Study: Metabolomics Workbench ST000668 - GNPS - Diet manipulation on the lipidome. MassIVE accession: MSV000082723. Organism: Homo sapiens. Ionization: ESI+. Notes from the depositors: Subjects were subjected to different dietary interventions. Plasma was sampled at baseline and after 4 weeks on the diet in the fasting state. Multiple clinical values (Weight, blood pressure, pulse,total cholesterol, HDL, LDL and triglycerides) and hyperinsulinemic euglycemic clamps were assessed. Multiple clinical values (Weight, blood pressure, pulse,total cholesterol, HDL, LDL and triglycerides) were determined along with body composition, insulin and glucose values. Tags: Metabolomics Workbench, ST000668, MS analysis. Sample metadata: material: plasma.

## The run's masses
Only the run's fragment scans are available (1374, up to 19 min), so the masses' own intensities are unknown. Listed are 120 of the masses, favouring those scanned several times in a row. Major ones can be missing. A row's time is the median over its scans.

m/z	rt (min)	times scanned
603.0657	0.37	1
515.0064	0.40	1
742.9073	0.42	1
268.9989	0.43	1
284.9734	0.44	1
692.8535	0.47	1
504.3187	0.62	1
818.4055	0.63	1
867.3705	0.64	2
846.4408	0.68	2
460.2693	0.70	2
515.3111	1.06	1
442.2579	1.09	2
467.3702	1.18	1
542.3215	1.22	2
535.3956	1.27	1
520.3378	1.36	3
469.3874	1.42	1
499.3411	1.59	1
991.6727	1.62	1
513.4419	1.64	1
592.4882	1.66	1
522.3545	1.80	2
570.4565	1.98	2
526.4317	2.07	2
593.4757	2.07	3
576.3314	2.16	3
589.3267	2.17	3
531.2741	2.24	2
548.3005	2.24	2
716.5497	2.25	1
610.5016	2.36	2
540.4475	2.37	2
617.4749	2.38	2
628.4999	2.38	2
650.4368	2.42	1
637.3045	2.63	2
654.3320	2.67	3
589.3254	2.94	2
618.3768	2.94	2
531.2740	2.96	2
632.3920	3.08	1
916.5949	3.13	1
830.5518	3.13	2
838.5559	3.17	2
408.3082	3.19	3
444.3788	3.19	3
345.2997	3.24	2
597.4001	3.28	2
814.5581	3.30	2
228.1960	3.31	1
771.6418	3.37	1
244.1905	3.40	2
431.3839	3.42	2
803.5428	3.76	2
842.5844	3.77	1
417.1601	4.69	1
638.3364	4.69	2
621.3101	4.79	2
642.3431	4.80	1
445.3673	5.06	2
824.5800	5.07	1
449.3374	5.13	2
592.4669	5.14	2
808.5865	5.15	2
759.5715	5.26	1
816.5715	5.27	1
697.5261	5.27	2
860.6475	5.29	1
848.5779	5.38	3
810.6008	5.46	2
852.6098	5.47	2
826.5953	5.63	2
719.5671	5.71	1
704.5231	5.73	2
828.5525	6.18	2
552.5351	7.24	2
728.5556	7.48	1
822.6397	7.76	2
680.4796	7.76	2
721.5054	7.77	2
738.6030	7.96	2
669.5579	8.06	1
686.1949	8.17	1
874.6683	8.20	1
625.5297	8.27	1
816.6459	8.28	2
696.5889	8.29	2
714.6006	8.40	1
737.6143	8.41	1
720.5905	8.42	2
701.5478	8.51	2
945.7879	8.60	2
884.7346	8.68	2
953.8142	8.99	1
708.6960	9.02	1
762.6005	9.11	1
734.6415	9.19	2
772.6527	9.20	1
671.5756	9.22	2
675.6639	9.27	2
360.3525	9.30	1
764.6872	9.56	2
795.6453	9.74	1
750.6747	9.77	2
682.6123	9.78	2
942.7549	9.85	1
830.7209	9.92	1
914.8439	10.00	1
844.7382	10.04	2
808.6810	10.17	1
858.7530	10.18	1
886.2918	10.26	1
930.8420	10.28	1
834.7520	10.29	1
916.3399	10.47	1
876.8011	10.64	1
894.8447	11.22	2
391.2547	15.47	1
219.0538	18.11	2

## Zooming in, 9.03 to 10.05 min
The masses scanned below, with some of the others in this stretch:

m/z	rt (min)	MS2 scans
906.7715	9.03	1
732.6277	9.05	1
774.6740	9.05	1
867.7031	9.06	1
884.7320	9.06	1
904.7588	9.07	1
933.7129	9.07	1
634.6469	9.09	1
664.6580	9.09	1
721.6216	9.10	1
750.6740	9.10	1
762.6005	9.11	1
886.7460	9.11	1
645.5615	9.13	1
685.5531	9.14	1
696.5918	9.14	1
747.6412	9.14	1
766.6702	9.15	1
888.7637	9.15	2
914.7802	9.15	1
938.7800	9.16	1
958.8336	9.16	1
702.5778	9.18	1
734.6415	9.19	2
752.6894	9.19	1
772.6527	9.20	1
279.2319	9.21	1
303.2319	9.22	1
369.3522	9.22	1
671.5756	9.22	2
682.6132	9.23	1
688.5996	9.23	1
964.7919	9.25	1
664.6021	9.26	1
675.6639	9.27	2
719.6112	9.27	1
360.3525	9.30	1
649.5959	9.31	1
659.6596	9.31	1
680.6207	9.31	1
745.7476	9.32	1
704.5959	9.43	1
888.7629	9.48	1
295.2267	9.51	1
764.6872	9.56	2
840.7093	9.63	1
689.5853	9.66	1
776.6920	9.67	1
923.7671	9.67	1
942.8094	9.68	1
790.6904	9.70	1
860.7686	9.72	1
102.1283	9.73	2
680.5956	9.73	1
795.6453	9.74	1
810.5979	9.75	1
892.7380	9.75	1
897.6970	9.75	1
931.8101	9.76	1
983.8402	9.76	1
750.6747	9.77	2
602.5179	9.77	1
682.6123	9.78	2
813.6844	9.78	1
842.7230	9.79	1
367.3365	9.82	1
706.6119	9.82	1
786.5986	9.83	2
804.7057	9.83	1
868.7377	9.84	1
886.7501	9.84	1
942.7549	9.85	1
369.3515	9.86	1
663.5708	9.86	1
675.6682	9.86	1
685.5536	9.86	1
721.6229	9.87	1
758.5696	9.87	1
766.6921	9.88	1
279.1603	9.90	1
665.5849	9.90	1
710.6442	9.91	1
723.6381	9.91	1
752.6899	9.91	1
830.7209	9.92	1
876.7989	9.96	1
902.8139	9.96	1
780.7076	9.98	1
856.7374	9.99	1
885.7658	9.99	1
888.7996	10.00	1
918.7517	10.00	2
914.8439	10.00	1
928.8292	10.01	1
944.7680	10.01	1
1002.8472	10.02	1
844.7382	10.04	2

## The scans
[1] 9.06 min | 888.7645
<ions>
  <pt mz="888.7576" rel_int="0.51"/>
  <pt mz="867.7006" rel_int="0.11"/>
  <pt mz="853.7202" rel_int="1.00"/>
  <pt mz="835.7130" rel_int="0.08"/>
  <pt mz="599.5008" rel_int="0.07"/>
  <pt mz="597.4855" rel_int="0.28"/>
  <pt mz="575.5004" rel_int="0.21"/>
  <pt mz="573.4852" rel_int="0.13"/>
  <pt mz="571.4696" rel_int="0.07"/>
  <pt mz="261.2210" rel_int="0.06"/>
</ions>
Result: The ion is C55H102NO7+.

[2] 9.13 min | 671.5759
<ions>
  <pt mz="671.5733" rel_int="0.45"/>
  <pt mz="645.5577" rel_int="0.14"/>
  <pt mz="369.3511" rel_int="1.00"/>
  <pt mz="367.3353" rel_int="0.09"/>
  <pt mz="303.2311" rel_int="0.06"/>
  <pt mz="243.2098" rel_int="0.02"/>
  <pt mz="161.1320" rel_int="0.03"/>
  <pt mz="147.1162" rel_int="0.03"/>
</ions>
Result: A weak lead: CE 20:5, C47H74O2, [M+H]+. Confidence 0.60.
Fragment ions:
  303.2311 = C20H31O2+
  367.3353 = C27H43+
  369.3511 = C27H45+
  645.5577 = C45H73O2+ (loss of C2H2)
  671.5733 = C47H75O2+ precursor

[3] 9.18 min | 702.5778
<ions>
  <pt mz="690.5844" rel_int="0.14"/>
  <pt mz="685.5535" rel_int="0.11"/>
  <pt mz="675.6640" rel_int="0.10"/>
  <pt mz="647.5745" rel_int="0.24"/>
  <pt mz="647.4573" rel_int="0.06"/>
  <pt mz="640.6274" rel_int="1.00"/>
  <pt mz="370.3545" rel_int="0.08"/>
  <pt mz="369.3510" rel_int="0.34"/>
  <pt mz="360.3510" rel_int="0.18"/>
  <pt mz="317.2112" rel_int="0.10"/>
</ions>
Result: The ion is C45H77NNaO3+. Another ion of the same compound would help confirm this. Much of the strong signal is not assigned to this ion.

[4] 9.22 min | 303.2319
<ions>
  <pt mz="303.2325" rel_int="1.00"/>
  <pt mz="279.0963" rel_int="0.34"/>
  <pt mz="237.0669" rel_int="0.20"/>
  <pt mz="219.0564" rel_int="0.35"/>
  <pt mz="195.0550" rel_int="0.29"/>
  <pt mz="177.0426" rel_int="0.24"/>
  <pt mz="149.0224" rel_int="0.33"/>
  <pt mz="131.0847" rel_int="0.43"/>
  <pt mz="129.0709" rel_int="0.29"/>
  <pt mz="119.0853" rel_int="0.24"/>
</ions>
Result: Small ions: 129.0709 C10H9+, 119.0853 C9H11+.

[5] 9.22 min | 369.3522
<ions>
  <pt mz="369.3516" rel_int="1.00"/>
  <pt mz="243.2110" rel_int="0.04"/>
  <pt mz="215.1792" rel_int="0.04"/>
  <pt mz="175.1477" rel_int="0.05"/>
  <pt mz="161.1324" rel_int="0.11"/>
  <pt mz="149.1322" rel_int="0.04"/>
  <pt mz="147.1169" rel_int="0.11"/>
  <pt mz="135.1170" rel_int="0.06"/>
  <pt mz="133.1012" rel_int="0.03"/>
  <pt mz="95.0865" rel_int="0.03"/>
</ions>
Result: The ion is C27H45+. Confidence 1.00. Class: Steroids and steroid derivatives.
Fragment ions:
  95.0865 = C7H11+
  133.1012 = C10H13+
  135.1170 = C10H15+
  147.1169 = C11H15+
  149.1322 = C11H17+
  161.1324 = C12H17+
  175.1477 = C13H19+
  215.1792 = C16H23+
  243.2110 = C18H27+
  369.3516 = C27H45+ precursor

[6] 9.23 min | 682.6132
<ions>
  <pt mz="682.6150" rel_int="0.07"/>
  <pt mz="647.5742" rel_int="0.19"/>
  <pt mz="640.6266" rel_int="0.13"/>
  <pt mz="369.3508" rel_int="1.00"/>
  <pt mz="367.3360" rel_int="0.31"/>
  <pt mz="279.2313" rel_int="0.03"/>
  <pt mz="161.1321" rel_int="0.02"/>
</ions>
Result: The ion is C45H80NO3+. Confidence 1.00. Class: Steroids and steroid derivatives.
Fragment ions:
  367.3360 = C27H43+
  369.3508 = C27H45+
  647.5742 = C45H75O2+ (loss of H2O + NH3)
  682.6150 = C45H80NO3+ precursor

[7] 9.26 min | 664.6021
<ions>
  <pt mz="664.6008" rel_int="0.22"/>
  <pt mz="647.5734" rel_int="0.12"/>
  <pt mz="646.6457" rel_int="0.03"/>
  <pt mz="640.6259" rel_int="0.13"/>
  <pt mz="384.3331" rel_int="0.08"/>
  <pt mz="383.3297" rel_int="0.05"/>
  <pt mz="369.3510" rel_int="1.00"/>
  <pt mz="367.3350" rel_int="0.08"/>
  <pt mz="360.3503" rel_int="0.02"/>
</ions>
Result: Level 3: CE 18:3 | C45H74O2 | [M+NH4]+. Double-bond position and branching are not determined.
Fragment ions:
  367.3350 = C27H43+
  369.3510 = C27H45+
  383.3297 = C27H43O+
  647.5734 = C45H75O2+ (loss of NH3)
  664.6008 = C45H78NO2+ precursor

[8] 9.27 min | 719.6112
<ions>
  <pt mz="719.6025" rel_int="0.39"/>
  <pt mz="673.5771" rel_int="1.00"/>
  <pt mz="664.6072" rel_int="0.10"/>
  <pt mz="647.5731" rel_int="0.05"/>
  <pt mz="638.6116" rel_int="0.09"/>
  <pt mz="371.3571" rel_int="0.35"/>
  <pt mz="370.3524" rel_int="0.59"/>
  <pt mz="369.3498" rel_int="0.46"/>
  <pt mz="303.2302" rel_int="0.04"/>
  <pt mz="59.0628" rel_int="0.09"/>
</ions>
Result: Tentative formulas, best first: C40H83N2O8+, score 0.08.

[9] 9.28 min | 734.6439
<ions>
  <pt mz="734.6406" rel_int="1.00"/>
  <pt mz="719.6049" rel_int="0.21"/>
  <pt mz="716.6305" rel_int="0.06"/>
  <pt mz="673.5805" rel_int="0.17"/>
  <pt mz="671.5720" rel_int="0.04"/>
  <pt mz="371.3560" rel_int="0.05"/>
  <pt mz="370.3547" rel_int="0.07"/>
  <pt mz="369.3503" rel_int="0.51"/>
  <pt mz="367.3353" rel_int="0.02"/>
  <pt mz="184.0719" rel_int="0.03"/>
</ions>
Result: Ion formula probably C49H84NO3+. Confidence 0.74.
Fragment ions:
  367.3353 = C27H43+
  369.3503 = C27H45+
  671.5720 = C47H75O2+
  673.5805 = C46H75NO2+•
  716.6305 = C49H82NO2+ (loss of H2O)
  734.6406 = C49H84NO3+ precursor

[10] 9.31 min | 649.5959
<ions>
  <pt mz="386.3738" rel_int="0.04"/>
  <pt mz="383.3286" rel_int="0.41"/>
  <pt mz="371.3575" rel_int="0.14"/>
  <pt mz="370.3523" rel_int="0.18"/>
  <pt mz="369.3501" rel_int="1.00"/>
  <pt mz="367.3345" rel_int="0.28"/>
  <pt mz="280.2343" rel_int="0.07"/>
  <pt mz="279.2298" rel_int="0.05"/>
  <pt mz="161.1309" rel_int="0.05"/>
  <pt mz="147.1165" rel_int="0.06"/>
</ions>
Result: Tentative formulas, best first: C45H77O2+, score 0.14; C42H78N2NaO+, score 0.14. Small ions: 147.1165 C11H15+.

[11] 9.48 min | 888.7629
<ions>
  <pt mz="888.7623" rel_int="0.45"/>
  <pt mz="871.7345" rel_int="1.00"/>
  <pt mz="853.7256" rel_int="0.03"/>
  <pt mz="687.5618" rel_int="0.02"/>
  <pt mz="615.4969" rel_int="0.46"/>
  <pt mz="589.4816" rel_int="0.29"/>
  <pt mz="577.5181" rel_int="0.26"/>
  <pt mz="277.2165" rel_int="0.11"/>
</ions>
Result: C55H102NO7+; most likely C55H98O7 as [M+NH4]+. No structure assigned. Confidence 1.00. Class: Glycerolipids.
Fragment ions:
  277.2165 = C18H29O2+
  577.5181 = C37H69O4+
  589.4816 = C37H65O5+
  615.4969 = C39H67O5+
  871.7345 = C55H99O7+ (loss of NH3)
  888.7623 = C55H102NO7+ precursor

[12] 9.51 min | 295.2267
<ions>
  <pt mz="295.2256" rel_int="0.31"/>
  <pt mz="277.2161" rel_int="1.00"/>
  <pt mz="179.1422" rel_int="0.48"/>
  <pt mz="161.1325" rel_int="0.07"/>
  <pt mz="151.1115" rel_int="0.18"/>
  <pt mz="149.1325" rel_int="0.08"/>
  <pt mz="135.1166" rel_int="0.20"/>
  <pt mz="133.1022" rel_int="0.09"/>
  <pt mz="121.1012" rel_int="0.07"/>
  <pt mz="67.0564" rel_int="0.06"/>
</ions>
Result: C18H30O3, seen as [M+H]+: FA 18:3;O. The places of the oxygens and of any double bond are not determined. Compound class: fatty acid.
Fragment ions:
  121.1012 = C9H13+
  133.1022 = C10H13+
  135.1166 = C10H15+
  149.1325 = C11H17+
  151.1115 = C10H15O+
  161.1325 = C12H17+
  179.1422 = C12H19O+
  277.2161 = C18H29O2+ (loss of H2O)
  295.2256 = C18H31O3+ precursor

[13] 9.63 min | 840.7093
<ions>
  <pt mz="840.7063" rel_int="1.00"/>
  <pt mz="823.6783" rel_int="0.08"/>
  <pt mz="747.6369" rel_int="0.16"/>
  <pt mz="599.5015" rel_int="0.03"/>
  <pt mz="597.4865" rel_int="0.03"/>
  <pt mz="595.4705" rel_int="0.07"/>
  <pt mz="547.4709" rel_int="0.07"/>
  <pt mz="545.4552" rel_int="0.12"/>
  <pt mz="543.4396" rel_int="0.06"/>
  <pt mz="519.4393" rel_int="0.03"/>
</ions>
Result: The ion is C53H94NO6+. Confidence 0.95. Class: Glycerolipids.
Fragment ions:
  519.4393 = C33H59O4+
  543.4396 = C35H59O4+
  545.4552 = C35H61O4+
  547.4709 = C35H63O4+
  595.4705 = C39H63O4+
  597.4865 = C39H65O4+
  599.5015 = C39H67O4+
  747.6369 = C46H85NO6+•
  823.6783 = C53H91O6+ (loss of NH3)
  840.7063 = C53H94NO6+ precursor

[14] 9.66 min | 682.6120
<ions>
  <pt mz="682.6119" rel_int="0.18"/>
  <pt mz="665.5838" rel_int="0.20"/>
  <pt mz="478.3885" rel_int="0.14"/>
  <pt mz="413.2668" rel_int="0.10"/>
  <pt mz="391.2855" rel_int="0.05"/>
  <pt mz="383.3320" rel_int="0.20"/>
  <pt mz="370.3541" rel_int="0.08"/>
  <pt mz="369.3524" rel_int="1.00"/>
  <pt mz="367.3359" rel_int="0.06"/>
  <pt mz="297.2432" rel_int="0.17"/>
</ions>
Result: Lipid CE 18:2;O (C45H76O3, [M+NH4]+); chains and positions are not fixed. Confidence 0.91.
Fragment ions:
  297.2432 = C18H33O3+
  367.3359 = C27H43+
  369.3524 = C27H45+
  383.3320 = C27H43O+
  665.5838 = C45H77O3+ (loss of NH3)
  682.6119 = C45H80NO3+ precursor

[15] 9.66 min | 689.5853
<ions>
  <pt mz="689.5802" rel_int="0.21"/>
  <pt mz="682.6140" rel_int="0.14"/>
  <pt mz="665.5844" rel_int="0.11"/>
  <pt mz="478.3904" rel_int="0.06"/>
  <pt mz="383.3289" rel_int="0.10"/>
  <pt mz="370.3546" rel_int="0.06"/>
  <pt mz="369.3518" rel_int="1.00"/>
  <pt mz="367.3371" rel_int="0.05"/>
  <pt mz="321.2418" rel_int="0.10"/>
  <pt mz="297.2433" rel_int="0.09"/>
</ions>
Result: Ion formula probably C47H77O3+. Confidence 0.59.
Fragment ions:
  297.2433 = C18H33O3+
  321.2418 = C20H33O3+
  367.3371 = C27H43+
  369.3518 = C27H45+
  383.3289 = C27H43O+
  689.5802 = C47H77O3+ precursor
Structure candidates for C47H76O3 [M+H]+, most likely first:
  CCCc1oc(C=CCCCCCCCCC(=O)OC2CCC3(C)C(=CCC4C3CCC3(C)C(C(C)CCCC(C)C)CCC43)C2)c(C)c1C: 0.15
  not listed: 0.85

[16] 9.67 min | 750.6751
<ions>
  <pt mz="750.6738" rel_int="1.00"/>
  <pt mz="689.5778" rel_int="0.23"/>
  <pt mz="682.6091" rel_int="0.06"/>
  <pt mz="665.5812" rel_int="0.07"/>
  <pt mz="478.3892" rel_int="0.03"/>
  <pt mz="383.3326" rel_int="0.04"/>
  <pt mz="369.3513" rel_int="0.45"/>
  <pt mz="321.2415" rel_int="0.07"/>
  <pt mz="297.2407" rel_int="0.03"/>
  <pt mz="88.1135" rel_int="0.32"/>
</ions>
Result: Ion formula probably C50H88NO3+. Confidence 0.62.
Fragment ions:
  297.2407 = C18H33O3+
  321.2415 = C20H33O3+
  369.3513 = C27H45+
  383.3326 = C27H43O+
  665.5812 = C45H77O3+ (loss of C5H11N)
  682.6091 = C45H80NO3+ (loss of C5H8)
  750.6738 = C50H88NO3+ precursor
Structure candidates for C50H84O3 [M+NH4]+, most likely first:
  CCCCCc1cc(C)c(CCCCCCCCCCCCC(=O)OC2CCC3(C)C(=CCC4C3CCC3(C)C(C(C)CCCC(C)C)CCC43)C2)o1: 0.07
  CCCCCCc1oc(CCCCCCCCCCC(=O)OC2CCC3(C)C(=CCC4C3CCC3(C)C(C(C)CCCC(C)C)CCC43)C2)c(C)c1C: 0.04
  CCCCCCCc1cc(C)c(CCCCCCCCCCC(=O)OC2CCC3(C)C(=CCC4C3CCC3(C)C(C(C)CCCC(C)C)CCC43)C2)o1: 0.04
  not listed: 0.85

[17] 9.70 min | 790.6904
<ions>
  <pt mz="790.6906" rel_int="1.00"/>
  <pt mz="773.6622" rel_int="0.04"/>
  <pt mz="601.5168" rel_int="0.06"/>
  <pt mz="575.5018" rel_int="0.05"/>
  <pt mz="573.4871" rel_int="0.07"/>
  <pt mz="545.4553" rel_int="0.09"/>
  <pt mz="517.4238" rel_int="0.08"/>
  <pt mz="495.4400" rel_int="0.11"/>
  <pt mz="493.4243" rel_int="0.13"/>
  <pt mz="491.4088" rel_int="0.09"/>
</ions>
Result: [M+NH4]+ of TG 46:3, C49H88O6 (rule-based lipid annotation).
Fragment ions:
  491.4088 = C31H55O4+
  493.4243 = C31H57O4+
  495.4400 = C31H59O4+
  517.4238 = C33H57O4+
  545.4553 = C35H61O4+
  573.4871 = C37H65O4+
  575.5018 = C37H67O4+
  601.5168 = C39H69O4+
  773.6622 = C49H89O6+ (loss of NH3)
  790.6906 = C49H92NO6+ precursor

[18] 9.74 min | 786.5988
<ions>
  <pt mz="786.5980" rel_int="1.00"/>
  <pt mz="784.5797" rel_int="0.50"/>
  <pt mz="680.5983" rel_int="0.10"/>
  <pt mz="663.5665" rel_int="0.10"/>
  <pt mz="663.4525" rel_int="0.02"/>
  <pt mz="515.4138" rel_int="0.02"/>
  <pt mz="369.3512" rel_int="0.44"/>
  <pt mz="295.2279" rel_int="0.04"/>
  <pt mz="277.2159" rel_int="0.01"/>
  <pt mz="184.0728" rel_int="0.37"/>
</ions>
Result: phosphatidylcholine; PC 36:2; C44H84NO8P; [M+H]+.
Fragment ions:
  184.0728 = C5H15NO4P+
  295.2279 = C18H31O3+
  369.3512 = C27H45+
  663.5665 = C38H80O6P+
  786.5980 = C44H85NO8P+ precursor

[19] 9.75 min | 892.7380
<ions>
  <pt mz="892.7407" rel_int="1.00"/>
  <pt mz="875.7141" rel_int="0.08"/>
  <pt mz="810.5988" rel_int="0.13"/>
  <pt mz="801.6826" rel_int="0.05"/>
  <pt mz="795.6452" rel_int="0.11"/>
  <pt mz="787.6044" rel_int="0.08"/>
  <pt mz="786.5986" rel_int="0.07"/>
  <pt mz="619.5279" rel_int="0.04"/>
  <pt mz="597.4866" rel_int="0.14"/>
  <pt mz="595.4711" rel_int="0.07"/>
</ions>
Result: The ion is C57H98NO6+. Confidence 0.97. Class: Glycerolipids.
Fragment ions:
  595.4711 = C39H63O4+
  597.4866 = C39H65O4+
  619.5279 = C39H71O5+
  795.6452 = C51H87O6+ (loss of C6H11N)
  875.7141 = C57H95O6+ (loss of NH3)
  892.7407 = C57H98NO6+ precursor

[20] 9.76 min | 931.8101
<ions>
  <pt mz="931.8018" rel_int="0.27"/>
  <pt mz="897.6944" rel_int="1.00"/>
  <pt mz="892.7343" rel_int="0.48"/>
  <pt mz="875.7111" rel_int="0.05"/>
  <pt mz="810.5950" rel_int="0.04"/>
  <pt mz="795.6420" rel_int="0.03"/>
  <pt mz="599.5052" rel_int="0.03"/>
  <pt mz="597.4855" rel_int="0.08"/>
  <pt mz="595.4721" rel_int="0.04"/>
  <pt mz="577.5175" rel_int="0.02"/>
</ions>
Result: Ion formula probably C57H107N2O7+. Another ion of the same compound would help confirm this. Much of the strong signal is not assigned to this ion.

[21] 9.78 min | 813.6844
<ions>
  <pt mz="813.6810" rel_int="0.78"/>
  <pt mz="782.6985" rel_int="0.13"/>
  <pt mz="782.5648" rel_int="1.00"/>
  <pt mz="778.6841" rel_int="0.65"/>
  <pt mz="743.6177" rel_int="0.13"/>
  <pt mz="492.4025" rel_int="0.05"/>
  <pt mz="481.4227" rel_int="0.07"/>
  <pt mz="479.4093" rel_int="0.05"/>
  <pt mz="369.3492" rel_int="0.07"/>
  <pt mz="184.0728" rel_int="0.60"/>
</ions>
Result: Lipid: SM 42:2;O2 (C47H93N2O6P, [M+H]+). Only the total of carbons and double bonds is known.
Fragment ions:
  184.0728 = C5H15NO4P+
  743.6177 = C46H84N2O3P+
  813.6810 = C47H94N2O6P+ precursor

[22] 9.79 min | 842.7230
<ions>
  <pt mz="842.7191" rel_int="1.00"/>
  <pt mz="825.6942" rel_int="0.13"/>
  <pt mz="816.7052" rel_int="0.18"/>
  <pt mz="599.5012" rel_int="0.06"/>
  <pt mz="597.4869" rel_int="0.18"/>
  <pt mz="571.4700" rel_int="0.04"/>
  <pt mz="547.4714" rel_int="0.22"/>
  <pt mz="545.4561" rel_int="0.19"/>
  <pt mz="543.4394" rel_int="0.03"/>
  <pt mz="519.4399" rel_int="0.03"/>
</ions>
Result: The ion is C53H96NO6+. Confidence 1.00. Class: Glycerolipids.
Fragment ions:
  519.4399 = C33H59O4+
  543.4394 = C35H59O4+
  545.4561 = C35H61O4+
  547.4714 = C35H63O4+
  571.4700 = C37H63O4+
  597.4869 = C39H65O4+
  599.5012 = C39H67O4+
  816.7052 = C51H94NO6+ (loss of C2H2)
  825.6942 = C53H93O6+ (loss of NH3)
  842.7191 = C53H96NO6+ precursor

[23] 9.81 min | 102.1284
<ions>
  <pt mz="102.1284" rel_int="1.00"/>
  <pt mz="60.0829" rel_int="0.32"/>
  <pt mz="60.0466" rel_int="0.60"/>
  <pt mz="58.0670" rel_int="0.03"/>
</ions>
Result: Ion formula probably C6H16N+.

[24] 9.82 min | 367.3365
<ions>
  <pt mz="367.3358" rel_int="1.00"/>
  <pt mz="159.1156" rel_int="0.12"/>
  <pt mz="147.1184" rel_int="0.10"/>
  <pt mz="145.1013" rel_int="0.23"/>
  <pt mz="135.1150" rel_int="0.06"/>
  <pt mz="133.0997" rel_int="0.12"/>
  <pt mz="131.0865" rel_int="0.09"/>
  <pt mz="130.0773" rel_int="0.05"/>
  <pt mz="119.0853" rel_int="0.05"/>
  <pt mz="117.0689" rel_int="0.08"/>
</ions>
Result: Ion formula probably C27H43+. May be an in-source fragment. Confidence 0.85.
Fragment ions:
  117.0689 = C9H9+
  119.0853 = C9H11+
  130.0773 = C10H10+•
  131.0865 = C10H11+
  145.1013 = C11H13+
  159.1156 = C12H15+
  367.3358 = C27H43+ precursor

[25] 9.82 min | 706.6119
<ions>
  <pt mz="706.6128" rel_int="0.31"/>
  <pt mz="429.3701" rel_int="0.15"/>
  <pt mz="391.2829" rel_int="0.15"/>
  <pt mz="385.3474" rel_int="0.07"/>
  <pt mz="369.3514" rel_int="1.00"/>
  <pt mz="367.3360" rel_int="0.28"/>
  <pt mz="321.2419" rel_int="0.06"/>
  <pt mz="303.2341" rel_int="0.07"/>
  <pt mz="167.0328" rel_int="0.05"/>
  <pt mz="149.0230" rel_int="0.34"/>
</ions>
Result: Lipid CE 20:4;O (C47H76O3, [M+NH4]+); chains and positions are not fixed. Confidence 0.93.
Fragment ions:
  149.0230 = C8H5O3+
  321.2419 = C20H33O3+
  367.3360 = C27H43+
  369.3514 = C27H45+
  385.3474 = C27H45O+
  429.3701 = C29H49O2+
  706.6128 = C47H80NO3+ precursor

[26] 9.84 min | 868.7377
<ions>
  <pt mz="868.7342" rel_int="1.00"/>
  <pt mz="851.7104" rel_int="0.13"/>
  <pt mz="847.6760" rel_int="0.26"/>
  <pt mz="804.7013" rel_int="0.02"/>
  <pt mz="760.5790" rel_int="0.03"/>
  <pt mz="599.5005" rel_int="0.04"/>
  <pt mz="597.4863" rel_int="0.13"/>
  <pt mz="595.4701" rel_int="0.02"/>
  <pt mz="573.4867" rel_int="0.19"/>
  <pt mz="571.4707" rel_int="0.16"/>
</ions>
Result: [M+NH4]+ of TG 52:6, C55H94O6 (rule-based lipid annotation).
Fragment ions:
  571.4707 = C37H63O4+
  573.4867 = C37H65O4+
  595.4701 = C39H63O4+
  597.4863 = C39H65O4+
  599.5005 = C39H67O4+
  804.7013 = C50H94NO6+ (loss of C5H4)
  851.7104 = C55H95O6+ (loss of NH3)
  868.7342 = C55H98NO6+ precursor

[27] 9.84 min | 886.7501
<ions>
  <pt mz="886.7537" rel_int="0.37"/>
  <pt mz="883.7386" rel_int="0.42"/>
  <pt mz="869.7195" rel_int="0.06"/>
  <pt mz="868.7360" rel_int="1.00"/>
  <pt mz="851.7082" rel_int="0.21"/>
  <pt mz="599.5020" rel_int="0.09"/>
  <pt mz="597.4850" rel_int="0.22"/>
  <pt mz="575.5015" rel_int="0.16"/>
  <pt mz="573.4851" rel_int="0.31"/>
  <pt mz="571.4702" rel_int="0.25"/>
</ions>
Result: The ion is C55H100NO7+. Confidence 0.99. Class: Glycerolipids.
Fragment ions:
  571.4702 = C37H63O4+
  573.4851 = C37H65O4+
  575.5015 = C37H67O4+
  597.4850 = C39H65O4+
  599.5020 = C39H67O4+
  851.7082 = C55H95O6+ (loss of H2O + NH3)
  868.7360 = C55H98NO6+ (loss of H2O)
  869.7195 = C55H97O7+ (loss of NH3)
  886.7537 = C55H100NO7+ precursor

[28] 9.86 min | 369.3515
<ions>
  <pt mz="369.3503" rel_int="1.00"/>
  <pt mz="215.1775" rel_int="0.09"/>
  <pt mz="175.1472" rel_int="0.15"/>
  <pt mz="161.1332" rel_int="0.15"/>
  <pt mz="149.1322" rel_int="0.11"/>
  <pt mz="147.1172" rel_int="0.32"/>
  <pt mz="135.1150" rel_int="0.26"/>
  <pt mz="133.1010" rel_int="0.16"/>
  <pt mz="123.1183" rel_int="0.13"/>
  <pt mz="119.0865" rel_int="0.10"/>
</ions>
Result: The ion is C27H45+. Confidence 1.00. Class: Steroids and steroid derivatives. May be an in-source fragment.
Fragment ions:
  119.0865 = C9H11+
  133.1010 = C10H13+
  147.1172 = C11H15+
  149.1322 = C11H17+
  161.1332 = C12H17+
  175.1472 = C13H19+
  369.3503 = C27H45+ precursor

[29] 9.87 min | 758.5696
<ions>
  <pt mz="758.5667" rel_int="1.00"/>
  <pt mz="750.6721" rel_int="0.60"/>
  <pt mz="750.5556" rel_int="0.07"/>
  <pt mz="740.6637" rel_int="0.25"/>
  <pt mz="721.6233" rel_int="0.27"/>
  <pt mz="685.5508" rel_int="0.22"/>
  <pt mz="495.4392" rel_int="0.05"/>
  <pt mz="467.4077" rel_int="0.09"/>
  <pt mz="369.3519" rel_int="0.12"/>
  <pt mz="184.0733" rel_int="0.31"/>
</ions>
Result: [M+H]+ of PC 34:2, C42H80NO8P (rule-based lipid annotation).
Fragment ions:
  184.0733 = C5H15NO4P+
  369.3519 = C27H45+
  467.4077 = C29H55O4+
  495.4392 = C31H59O4+
  685.5508 = C40H78O6P+ (loss of C2H3NO2)
  758.5667 = C42H81NO8P+ precursor

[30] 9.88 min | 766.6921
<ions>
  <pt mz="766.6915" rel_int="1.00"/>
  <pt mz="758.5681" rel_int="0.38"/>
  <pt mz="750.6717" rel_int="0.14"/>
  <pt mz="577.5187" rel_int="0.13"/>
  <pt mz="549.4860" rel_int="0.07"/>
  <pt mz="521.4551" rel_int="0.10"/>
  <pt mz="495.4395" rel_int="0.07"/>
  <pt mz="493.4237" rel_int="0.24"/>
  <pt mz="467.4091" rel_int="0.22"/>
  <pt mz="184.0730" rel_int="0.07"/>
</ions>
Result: triacylglycerol; TG 44:1; C47H88O6; [M+NH4]+. Sum composition; the individual chains are not resolved.
Fragment ions:
  467.4091 = C29H55O4+
  493.4237 = C31H57O4+
  495.4395 = C31H59O4+
  521.4551 = C33H61O4+
  549.4860 = C35H65O4+
  577.5187 = C37H69O4+
  766.6915 = C47H92NO6+ precursor

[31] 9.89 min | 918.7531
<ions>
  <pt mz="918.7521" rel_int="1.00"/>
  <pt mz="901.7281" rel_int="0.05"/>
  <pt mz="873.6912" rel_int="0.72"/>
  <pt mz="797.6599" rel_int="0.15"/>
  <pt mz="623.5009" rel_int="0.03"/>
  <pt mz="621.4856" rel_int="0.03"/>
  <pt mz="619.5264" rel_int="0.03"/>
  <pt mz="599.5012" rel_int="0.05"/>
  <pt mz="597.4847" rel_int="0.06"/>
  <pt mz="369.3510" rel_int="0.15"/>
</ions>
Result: Ion formula probably C59H100NO6+.
Fragment ions:
  369.3510 = C27H45+
  597.4847 = C39H65O4+
  599.5012 = C39H67O4+
  619.5264 = C39H71O5+
  623.5009 = C41H67O4+
  797.6599 = C51H89O6+
  873.6912 = C57H93O6+ (loss of C2H7N)
  901.7281 = C59H97O6+ (loss of NH3)
  918.7521 = C59H100NO6+ precursor

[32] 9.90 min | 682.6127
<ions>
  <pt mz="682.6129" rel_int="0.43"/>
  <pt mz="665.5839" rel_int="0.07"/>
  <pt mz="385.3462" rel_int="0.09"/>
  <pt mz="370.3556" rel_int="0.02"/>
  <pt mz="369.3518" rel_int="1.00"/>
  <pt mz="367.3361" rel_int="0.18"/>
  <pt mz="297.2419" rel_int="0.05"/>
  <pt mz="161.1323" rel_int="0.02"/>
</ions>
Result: The ion is C45H80NO3+. Confidence 1.00. Class: Steroids and steroid derivatives.
Fragment ions:
  297.2419 = C18H33O3+
  367.3361 = C27H43+
  369.3518 = C27H45+
  385.3462 = C27H45O+
  665.5839 = C45H77O3+ (loss of NH3)
  682.6129 = C45H80NO3+ precursor

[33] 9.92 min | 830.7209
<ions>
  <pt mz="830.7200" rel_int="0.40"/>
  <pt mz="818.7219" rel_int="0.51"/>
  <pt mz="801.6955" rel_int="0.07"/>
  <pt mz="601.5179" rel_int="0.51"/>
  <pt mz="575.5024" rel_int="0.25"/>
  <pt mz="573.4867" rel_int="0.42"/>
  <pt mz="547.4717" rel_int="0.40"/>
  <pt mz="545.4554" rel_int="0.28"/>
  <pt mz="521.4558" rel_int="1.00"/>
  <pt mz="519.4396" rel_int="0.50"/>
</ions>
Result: The ion is C52H96NO6+. Confidence 0.98.
Fragment ions:
  519.4396 = C33H59O4+
  521.4558 = C33H61O4+
  545.4554 = C35H61O4+
  547.4717 = C35H63O4+
  573.4867 = C37H65O4+
  575.5024 = C37H67O4+
  601.5179 = C39H69O4+
  801.6955 = C51H93O6+ (loss of CH3N)
  830.7200 = C52H96NO6+ precursor

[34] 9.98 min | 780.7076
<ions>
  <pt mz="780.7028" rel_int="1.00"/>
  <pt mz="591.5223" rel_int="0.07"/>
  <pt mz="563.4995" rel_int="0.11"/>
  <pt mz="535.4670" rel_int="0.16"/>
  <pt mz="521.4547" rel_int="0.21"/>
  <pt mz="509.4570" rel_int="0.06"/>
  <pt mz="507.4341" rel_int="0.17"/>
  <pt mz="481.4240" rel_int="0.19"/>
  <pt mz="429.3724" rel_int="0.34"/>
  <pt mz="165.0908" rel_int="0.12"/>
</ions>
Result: The ion is C48H94NO6+. Confidence 1.00. Class: Glycerolipids.
Fragment ions:
  165.0908 = C10H13O2+
  429.3724 = C29H49O2+
  481.4240 = C30H57O4+
  509.4570 = C32H61O4+
  521.4547 = C33H61O4+
  563.4995 = C36H67O4+
  591.5223 = C37H69NO4+•
  780.7028 = C48H94NO6+ precursor

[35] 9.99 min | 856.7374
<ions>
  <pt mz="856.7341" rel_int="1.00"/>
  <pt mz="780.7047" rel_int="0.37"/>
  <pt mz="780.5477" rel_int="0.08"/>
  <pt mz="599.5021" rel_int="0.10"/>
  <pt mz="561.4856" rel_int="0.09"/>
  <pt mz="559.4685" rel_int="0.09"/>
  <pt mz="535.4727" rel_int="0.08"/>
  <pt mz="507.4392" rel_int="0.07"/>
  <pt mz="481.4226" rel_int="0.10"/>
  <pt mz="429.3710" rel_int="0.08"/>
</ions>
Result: The ion is C54H98NO6+. Confidence 0.96. Class: Glycerolipids.
Fragment ions:
  429.3710 = C29H49O2+
  481.4226 = C30H57O4+
  507.4392 = C32H59O4+
  535.4727 = C34H63O4+
  559.4685 = C36H63O4+
  561.4856 = C36H65O4+
  599.5021 = C39H67O4+
  780.7047 = C48H94NO6+ (loss of C6H4)
  856.7341 = C54H98NO6+ precursor

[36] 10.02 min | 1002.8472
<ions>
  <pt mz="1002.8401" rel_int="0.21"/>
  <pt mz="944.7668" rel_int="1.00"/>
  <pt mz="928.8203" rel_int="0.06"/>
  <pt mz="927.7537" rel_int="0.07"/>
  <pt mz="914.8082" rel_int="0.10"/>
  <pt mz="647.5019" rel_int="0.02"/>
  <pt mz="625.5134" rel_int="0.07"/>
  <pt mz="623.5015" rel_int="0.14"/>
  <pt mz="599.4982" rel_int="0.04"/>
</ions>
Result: Ion formula probably C65H112NO6+. Confidence 0.87. Class: Glycerolipids.
Fragment ions:
  623.5015 = C41H67O4+
  944.7668 = C61H102NO6+ (loss of C4H10)
  1002.8401 = C65H112NO6+ precursor

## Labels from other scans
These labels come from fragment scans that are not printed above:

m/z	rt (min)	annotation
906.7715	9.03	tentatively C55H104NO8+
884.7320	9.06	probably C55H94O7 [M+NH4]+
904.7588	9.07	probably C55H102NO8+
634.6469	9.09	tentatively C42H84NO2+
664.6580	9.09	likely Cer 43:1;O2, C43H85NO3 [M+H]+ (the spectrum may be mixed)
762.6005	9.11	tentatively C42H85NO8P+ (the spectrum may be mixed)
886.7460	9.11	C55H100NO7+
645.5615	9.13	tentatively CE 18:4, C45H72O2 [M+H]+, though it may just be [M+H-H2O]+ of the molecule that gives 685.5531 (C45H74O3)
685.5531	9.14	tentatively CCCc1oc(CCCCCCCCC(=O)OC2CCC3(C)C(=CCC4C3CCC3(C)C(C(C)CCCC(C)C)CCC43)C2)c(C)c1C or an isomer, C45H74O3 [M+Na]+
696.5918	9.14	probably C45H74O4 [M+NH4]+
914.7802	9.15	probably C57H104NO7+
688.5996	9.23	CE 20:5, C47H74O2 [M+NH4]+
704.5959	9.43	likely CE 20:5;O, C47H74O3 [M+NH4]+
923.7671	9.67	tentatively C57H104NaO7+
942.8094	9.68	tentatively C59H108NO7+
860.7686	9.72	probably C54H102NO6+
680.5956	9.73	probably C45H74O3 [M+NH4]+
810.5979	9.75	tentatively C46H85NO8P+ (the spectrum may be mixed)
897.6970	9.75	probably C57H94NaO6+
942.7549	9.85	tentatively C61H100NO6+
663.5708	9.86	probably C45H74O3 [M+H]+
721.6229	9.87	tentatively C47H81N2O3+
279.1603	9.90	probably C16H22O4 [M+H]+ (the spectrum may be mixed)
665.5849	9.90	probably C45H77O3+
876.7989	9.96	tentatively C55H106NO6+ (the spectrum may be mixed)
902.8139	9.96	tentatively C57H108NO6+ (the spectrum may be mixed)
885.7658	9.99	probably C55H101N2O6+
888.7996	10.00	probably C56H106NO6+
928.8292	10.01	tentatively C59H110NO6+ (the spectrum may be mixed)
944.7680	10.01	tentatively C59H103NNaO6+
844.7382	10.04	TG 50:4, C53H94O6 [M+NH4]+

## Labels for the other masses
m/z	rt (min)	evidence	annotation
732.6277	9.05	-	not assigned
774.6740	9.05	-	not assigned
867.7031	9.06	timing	probably [M+H]+ of the molecule that gives 884.7320 (C55H94O7)
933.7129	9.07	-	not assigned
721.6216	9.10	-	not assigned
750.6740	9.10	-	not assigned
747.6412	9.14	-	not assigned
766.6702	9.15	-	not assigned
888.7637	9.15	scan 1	probably C55H102NO7+
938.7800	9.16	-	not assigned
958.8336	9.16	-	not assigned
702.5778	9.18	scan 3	probably C45H77NNaO3+ (the spectrum may be mixed)
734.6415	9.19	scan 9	tentatively C49H84NO3+
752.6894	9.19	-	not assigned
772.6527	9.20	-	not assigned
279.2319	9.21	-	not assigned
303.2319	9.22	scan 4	not assigned
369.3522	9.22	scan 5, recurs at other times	C27H45+ (perhaps background, or a peak's tail)
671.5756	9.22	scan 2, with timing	probably [M+H]+ of the molecule that gives 688.5996 (CE 20:5)
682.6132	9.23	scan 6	C45H80NO3+
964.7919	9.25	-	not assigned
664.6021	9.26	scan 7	CE 18:3, C45H74O2 [M+NH4]+
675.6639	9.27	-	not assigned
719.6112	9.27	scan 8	not assigned
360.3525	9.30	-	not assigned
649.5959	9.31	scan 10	not assigned
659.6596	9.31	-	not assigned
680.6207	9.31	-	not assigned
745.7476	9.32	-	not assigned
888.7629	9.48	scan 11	probably C55H98O7 [M+NH4]+
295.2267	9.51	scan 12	putatively FA 18:3;O, C18H30O3 [M+H]+
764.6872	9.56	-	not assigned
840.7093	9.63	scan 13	C53H94NO6+
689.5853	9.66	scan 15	tentatively C47H77O3+
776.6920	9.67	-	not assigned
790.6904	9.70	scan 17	TG 46:3, C49H88O6 [M+NH4]+
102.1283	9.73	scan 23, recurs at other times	tentatively C6H16N+ (perhaps background, or a peak's tail)
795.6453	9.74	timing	probably [M+Na]+ of the molecule that gives 790.6904 (TG 46:3)
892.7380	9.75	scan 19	C57H98NO6+
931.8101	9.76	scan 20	tentatively C57H107N2O7+ (the spectrum may be mixed)
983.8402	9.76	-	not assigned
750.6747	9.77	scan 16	tentatively C50H88NO3+
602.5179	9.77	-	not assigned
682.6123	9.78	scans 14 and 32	CE 18:2;O, C45H76O3 [M+NH4]+
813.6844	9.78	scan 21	SM 42:2;O2, C47H93N2O6P [M+H]+
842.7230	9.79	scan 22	C53H96NO6+
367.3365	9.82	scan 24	tentatively C27H43+
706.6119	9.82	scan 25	CE 20:4;O, C47H76O3 [M+NH4]+
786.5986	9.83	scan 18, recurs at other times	PC 36:2, C44H84NO8P [M+H]+ (perhaps background, or a peak's tail)
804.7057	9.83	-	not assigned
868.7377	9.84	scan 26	TG 52:6, C55H94O6 [M+NH4]+
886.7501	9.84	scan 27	C55H100NO7+
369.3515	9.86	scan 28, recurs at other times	C27H45+ (perhaps background, or a peak's tail)
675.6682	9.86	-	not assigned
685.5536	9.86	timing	probably [M+Na]+ of the molecule that gives 663.5708 (C45H74O3)
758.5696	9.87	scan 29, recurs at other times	PC 34:2, C42H80NO8P [M+H]+ (perhaps background, or a peak's tail)
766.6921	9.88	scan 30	TG 44:1, C47H88O6 [M+NH4]+
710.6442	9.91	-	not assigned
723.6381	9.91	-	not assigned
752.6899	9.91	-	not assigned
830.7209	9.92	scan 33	C52H96NO6+
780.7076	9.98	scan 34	C48H94NO6+
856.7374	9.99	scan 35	C54H98NO6+
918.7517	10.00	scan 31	tentatively C59H100NO6+
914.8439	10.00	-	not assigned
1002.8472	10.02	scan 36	tentatively C65H112NO6+

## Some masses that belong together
- At 9.06 min, 2 masses probably come from one molecule, C55H94O7: 884.7320 [M+NH4]+ and 867.7031 [M+H]+.
- At 9.23 min, 2 masses probably come from one molecule, CE 20:5 (C47H74O2): 688.5996 [M+NH4]+ and 671.5756 [M+H]+.
- At 9.70 min, 2 masses probably come from one molecule, TG 46:3 (C49H88O6): 790.6904 [M+NH4]+ and 795.6453 [M+Na]+.
- At 9.86 min, 2 masses probably come from one molecule, C45H74O3: 663.5708 [M+H]+ and 685.5536 [M+Na]+.